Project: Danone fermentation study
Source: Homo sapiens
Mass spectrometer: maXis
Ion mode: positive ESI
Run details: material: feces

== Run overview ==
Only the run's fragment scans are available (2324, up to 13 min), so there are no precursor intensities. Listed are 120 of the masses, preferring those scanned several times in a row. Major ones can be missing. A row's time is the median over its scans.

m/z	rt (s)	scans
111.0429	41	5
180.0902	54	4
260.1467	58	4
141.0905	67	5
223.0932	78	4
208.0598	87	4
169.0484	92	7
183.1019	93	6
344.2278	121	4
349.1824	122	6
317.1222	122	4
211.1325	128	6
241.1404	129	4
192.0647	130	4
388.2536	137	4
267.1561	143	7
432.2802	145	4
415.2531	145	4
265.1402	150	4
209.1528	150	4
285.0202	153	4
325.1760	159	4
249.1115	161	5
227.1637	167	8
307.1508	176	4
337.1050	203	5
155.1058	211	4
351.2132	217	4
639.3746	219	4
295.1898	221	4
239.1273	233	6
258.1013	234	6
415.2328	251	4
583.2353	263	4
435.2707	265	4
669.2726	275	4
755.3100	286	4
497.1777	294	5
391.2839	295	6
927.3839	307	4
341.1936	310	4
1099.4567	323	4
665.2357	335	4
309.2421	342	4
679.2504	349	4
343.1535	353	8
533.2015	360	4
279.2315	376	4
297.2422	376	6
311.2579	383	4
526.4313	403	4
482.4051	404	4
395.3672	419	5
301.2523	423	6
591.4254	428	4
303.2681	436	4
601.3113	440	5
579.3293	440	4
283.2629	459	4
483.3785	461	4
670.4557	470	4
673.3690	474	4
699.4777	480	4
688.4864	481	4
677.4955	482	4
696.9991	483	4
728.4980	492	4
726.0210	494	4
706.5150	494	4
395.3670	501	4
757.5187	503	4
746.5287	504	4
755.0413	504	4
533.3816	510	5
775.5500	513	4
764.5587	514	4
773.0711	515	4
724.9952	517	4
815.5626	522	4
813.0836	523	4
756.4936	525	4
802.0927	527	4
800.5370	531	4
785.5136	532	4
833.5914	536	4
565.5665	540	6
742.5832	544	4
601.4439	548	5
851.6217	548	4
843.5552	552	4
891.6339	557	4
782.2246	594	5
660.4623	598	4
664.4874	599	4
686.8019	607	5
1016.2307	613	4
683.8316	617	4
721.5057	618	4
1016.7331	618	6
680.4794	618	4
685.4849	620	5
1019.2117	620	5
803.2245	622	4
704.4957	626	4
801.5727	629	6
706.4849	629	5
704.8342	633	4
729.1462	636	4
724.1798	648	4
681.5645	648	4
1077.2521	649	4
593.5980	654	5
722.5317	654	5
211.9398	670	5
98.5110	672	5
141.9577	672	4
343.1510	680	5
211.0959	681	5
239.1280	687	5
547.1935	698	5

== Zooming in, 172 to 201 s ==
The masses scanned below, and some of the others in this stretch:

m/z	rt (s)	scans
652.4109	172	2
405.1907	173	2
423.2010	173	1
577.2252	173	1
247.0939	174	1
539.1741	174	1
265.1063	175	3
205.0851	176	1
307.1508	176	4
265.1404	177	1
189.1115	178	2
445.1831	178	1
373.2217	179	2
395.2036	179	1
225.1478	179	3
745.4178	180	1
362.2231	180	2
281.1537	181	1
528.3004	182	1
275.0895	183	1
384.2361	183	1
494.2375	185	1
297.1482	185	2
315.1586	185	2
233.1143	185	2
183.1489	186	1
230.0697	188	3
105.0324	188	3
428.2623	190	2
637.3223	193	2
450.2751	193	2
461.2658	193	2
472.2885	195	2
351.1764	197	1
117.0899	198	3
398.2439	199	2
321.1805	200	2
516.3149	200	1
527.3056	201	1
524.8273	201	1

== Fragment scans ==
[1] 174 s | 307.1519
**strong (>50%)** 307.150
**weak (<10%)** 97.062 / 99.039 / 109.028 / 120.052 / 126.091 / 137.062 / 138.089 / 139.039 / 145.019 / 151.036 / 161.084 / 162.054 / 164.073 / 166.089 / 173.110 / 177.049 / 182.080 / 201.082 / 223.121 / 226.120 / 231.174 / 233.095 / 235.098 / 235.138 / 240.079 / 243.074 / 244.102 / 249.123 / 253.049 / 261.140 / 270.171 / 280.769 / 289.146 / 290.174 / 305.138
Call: Ion formula probably C15H24NaO5+. A better scan would help confirm this.

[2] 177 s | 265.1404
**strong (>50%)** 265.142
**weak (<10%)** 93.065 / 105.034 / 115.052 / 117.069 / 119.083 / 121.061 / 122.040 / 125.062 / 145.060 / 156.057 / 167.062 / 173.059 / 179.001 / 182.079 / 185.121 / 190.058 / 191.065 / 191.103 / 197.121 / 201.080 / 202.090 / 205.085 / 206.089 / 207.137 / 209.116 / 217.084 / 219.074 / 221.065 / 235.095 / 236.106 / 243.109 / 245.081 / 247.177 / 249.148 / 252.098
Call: Ion formula probably C13H22NaO4+. A better scan would help confirm this.

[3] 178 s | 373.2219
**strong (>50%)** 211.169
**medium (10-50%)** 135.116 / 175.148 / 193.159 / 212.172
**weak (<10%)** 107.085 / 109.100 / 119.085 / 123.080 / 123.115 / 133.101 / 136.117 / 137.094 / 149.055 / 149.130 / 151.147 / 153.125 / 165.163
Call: [M+H]+ of C19H32O7; a weak lead is CC1=C(CCC(C)OC2OC(CO)C(O)C(O)C2O)C(C)(C)CC(=O)C1 or something close to it. (p = 0.55).
Annotated peaks:
  m/z 211.169 C13H23O2+
  m/z 193.159 C13H21O+
  m/z 175.148 C13H19+
  m/z 151.147 C11H19+
  m/z 135.116 C10H15+
  m/z 133.101 C10H13+
  m/z 119.085 C9H11+
  m/z 109.100 C8H13+

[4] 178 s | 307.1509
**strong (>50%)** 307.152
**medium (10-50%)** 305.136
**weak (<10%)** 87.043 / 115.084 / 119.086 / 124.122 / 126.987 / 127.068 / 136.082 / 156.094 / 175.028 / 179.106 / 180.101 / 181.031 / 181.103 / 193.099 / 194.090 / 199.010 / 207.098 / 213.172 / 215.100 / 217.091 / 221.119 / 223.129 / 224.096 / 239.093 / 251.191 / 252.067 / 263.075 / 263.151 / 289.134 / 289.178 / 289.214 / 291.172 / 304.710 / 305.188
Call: Ion formula probably C15H24NaO5+.

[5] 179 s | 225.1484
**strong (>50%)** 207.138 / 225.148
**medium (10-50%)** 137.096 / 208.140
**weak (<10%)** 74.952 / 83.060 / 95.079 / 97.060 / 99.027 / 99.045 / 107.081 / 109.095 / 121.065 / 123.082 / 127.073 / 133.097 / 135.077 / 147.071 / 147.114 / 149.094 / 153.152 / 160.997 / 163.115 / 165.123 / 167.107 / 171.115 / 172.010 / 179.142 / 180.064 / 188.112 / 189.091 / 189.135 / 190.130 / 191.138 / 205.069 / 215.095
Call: Likely formula C13H20O3 ([M+H]+, ion C13H21O3+). (p = 0.81).
Annotated peaks:
  m/z 225.148 C13H21O3+ (precursor)
  m/z 207.138 C13H19O2+ loss of H2O
  m/z 137.096 C9H13O+ loss of C4H8O2
  m/z 121.065 C8H9O+
Structure candidates for C13H20O3 [M+H]+, most likely first:
  CC1C=CC2(O)C(C)(C)CC(=O)CC2(C)O1, p=0.08
  Annuionone A, CC(=O)CCC1C2(C)COC1(C)CC(=O)C2, p=0.06
  not listed, p=0.86

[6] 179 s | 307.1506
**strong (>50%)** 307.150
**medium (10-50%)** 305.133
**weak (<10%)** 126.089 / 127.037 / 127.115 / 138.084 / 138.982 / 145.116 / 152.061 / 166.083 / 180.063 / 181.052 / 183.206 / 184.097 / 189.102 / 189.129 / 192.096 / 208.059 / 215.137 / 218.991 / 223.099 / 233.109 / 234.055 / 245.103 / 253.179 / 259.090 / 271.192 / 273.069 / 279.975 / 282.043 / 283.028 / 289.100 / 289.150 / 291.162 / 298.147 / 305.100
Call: Ion formula probably C15H24NaO5+. A better scan would help confirm this.

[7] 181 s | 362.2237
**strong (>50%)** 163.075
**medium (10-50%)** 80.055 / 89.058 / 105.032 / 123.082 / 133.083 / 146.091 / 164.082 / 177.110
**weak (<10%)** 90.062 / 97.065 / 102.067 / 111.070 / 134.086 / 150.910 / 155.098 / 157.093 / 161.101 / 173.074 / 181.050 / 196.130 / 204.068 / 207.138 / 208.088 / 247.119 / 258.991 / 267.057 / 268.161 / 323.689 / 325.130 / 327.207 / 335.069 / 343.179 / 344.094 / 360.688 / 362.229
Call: By mass alone: 146.091 C5H12N3O2+, 97.065 C6H9O+. Formula: undetermined. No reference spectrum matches.

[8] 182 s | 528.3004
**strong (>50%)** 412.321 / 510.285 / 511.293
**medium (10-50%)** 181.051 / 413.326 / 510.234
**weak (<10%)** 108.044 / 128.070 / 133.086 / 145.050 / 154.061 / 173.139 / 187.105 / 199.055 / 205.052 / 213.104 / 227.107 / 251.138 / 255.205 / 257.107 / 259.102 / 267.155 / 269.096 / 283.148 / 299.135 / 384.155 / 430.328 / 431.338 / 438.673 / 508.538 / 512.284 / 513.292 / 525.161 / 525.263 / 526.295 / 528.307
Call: Likely formula C27H45NO7S ([M+H]+, ion C27H46NO7S+). (p = 0.90). Likely class: Steroids and steroid derivatives.
Annotated peaks:
  m/z 511.293 C27H45NO6S+•
  m/z 510.285 C27H44NO6S+ loss of H2O
  m/z 283.148 C22H19+
  m/z 269.096 C20H13O+
  m/z 128.070 C6H10NO2+

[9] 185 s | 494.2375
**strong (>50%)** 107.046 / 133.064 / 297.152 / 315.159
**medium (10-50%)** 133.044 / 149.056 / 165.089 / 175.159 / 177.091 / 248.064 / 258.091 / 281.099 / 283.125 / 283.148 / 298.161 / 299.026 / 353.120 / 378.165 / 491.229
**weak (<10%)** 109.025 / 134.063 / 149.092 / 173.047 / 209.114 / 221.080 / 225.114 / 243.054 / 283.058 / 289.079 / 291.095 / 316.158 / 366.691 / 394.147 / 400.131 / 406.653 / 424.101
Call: Ion formula C25H36NO9+; adduct and structure open. (p = 1.00).
Annotated peaks:
  m/z 378.165 C20H26O7+•
  m/z 316.158 C11H26NO9+
  m/z 315.159 C19H23O4+
  m/z 299.026 C11H9NO9+•
  m/z 297.152 C22H19N+•
  m/z 283.148 C22H19+
  m/z 258.091 C18H12NO+
  m/z 221.080 C12H13O4+
  m/z 177.091 C11H13O2+
  m/z 133.064 C9H9O+

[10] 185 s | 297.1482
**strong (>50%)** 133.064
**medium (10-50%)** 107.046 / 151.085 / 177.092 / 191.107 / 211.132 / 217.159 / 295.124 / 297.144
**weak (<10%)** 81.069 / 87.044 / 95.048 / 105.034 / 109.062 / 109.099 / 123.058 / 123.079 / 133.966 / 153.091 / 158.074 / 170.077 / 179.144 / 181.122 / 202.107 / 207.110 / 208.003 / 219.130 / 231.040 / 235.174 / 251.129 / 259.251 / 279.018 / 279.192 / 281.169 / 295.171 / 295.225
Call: Likely formula C19H20O3 ([M+H]+, ion C19H21O3+). (p = 0.74).
Annotated peaks:
  m/z 191.107 C12H15O2+
  m/z 181.122 C11H17O2+
  m/z 177.092 C11H13O2+
  m/z 153.091 C9H13O2+
  m/z 133.064 C9H9O+
  m/z 105.034 C7H5O+
  m/z 87.044 C4H7O2+
Structure candidates for C19H20O3 [M+H]+, most likely first:
  1,7-bis(4-hydroxyphenyl)-6-hepten-3-one, O=C(CCC=Cc1ccc(O)cc1)CCc1ccc(O)cc1, p=0.15
  not listed, p=0.85

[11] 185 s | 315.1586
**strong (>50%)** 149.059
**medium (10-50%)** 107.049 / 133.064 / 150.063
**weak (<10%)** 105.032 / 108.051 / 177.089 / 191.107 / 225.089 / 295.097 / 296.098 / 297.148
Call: [M+H]+ of C19H22O4; probably Platyphyllonol, O=C(CCc1ccc(O)cc1)CC(O)CCc1ccc(O)cc1 or a near isomer. (p = 0.82).
Annotated peaks:
  m/z 149.059 C9H9O2+
  m/z 133.064 C9H9O+
  m/z 107.049 C7H7O+
Structure candidates for C19H22O4 [M+H]+, most likely first:
  Platyphyllonol, O=C(CCc1ccc(O)cc1)CC(O)CCc1ccc(O)cc1, p=0.35
  not listed, p=0.65

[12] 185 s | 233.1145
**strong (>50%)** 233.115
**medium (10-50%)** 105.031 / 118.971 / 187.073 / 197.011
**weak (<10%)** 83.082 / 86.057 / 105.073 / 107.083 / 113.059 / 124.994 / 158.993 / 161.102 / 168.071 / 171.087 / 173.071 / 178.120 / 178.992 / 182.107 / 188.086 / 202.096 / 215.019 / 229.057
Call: Ion formula probably C12H18NaO3+.

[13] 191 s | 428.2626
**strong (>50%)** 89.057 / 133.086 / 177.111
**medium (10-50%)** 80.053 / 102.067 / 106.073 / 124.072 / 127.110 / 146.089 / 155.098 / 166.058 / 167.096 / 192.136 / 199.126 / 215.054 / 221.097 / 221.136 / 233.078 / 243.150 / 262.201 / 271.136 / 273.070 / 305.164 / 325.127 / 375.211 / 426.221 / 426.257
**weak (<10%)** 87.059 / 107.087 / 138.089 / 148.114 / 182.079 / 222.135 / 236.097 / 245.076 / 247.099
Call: Ion formula probably C22H38NO7+. A better scan would help confirm this. Some main peaks are unassigned, so the spectrum may be mixed.

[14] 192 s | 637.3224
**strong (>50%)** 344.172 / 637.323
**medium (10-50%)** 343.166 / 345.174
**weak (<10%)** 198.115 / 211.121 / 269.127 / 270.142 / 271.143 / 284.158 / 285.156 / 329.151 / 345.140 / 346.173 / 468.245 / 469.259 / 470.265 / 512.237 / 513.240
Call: Ion formula probably C34H45N4O8+. This ion alone may not settle the call. (p = 0.61).
Annotated peaks:
  m/z 637.323 C34H45N4O8+ (precursor)
  m/z 512.237 C27H34N3O7+
  m/z 344.172 C19H24N2O4+•
  m/z 343.166 C19H23N2O4+
  m/z 285.156 C12H21N4O4+
  m/z 271.143 C16H19N2O2+

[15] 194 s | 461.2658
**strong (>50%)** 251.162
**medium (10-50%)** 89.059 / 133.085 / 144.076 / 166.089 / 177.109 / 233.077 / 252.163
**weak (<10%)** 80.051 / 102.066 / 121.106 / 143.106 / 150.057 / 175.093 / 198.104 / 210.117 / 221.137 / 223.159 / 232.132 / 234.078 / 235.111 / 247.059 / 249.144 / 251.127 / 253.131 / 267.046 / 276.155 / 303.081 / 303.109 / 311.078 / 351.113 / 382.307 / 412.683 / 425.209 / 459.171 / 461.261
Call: Ion formula probably C25H37N2O6+. A better scan would help confirm this. (p = 0.77).
Annotated peaks:
  m/z 461.261 C25H37N2O6+ (precursor)
  m/z 252.163 C17H20N2+•
  m/z 251.162 C15H23O3+
  m/z 251.127 C14H19O4+
  m/z 249.144 C10H21N2O5+
  m/z 247.059 C13H11O5+
  m/z 235.111 C17H15O+
  m/z 233.077 C8H13N2O6+
  m/z 232.132 C14H18NO2+
  m/z 143.106 C8H15O2+

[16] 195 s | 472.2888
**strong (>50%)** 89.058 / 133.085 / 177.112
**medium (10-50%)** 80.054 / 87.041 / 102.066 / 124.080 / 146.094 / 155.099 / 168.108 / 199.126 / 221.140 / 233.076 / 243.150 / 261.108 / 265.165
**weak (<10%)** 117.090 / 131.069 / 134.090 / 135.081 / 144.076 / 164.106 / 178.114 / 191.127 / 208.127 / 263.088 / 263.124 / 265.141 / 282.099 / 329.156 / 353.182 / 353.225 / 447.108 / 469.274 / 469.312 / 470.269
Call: Ion formula C24H42NO8+; adduct and structure open. A better scan would help confirm this.

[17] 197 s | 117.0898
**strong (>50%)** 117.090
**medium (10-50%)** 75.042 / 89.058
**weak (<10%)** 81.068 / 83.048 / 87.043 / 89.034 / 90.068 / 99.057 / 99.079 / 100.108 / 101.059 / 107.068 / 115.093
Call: Precursor loses C2H4 to 89.058, C3H6 to 75.042. Formula: undetermined. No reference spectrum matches.

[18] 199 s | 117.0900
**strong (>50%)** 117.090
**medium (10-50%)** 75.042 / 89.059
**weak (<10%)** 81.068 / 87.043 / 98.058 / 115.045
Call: Precursor loses C2H4 to 89.059, 2 H2O to 81.068, C3H6 to 75.042. By mass alone: 89.059 C4H9O2+. Formula: undetermined. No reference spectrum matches.

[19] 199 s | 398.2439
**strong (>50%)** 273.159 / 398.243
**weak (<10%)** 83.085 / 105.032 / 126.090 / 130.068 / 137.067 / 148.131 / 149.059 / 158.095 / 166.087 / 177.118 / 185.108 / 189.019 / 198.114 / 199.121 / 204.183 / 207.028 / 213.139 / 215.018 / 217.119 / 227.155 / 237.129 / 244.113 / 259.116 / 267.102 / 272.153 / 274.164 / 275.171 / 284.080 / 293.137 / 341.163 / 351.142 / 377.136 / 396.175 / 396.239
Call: Likely formula C23H31N3O3 ([M+H]+, ion C23H32N3O3+). (p = 0.74).
Annotated peaks:
  m/z 398.243 C23H32N3O3+ (precursor)
  m/z 273.159 C16H21N2O2+
  m/z 213.139 C14H17N2+
  m/z 185.108 C12H13N2+
  m/z 149.059 C9H9O2+
  m/z 83.085 C6H11+

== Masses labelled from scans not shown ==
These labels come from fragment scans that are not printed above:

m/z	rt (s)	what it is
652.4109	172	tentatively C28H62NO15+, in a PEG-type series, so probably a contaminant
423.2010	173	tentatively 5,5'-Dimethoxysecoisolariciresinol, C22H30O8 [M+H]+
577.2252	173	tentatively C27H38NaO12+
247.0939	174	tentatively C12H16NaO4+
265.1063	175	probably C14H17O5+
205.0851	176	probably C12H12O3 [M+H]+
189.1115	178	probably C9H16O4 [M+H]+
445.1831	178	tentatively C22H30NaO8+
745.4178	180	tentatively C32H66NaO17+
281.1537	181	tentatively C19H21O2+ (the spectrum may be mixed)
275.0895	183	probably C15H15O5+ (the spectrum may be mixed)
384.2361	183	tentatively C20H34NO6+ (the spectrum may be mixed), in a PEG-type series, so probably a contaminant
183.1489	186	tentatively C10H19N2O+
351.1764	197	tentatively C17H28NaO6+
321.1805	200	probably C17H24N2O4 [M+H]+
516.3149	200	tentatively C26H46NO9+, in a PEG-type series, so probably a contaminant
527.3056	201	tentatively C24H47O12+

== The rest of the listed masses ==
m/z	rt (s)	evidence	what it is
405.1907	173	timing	probably [M+H-H2O]+ of the molecule that gives 423.2010 (tentatively 5,5'-Dimethoxysecoisolariciresinol)
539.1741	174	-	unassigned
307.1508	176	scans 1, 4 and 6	tentatively C15H24NaO5+
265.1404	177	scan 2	tentatively C13H22NaO4+
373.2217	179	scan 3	tentatively CC1=C(CCC(C)OC2OC(CO)C(O)C(O)C2O)C(C)(C)CC(=O)C1 or an isomer, C19H32O7 [M+H]+
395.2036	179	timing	probably [M+Na]+ of the molecule that gives 373.2217 (C19H32O7)
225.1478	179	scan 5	probably C13H20O3 [M+H]+
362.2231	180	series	likely a PEG-type polymer or detergent, in a series 44.026 Da apart in neutral mass
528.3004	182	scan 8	probably C27H45NO7S [M+H]+
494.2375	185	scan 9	C25H36NO9+
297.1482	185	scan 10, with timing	probably [M+H-H2O]+ of the molecule that gives 315.1586 (likely Platyphyllonol or an isomer)
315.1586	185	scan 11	likely Platyphyllonol or an isomer, C19H22O4 [M+H]+
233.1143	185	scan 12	tentatively C12H18NaO3+
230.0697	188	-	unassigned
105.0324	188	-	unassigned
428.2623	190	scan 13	tentatively C22H38NO7+ (the spectrum may be mixed), in a PEG-type series, so probably a contaminant
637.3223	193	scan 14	tentatively C34H45N4O8+
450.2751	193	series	likely a PEG-type polymer or detergent, in a series 44.026 Da apart in neutral mass
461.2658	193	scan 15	tentatively C25H37N2O6+
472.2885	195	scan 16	probably C24H42NO8+, in a PEG-type series, so probably a contaminant
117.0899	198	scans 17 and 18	unassigned
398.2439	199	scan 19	probably C23H31N3O3 [M+H]+
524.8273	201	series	likely a PEG-type polymer or detergent, in a series 44.026 Da apart in neutral mass

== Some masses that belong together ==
- At 173 s, 2 masses probably come from one molecule, tentatively 5,5'-Dimethoxysecoisolariciresinol (C22H30O8): 423.2010 [M+H]+ and 405.1907 [M+H-H2O]+.
- At 179 s, 2 masses probably come from one molecule, tentatively CC1=C(CCC(C)OC2OC(CO)C(O)C(O)C2O)C(C)(C)CC(=O)C1 or an isomer (C19H32O7): 373.2217 [M+H]+ and 395.2036 [M+Na]+.
- At 185 s, 2 masses probably come from one molecule, likely Platyphyllonol or an isomer (C19H22O4): 315.1586 [M+H]+ and 297.1482 [M+H-H2O]+.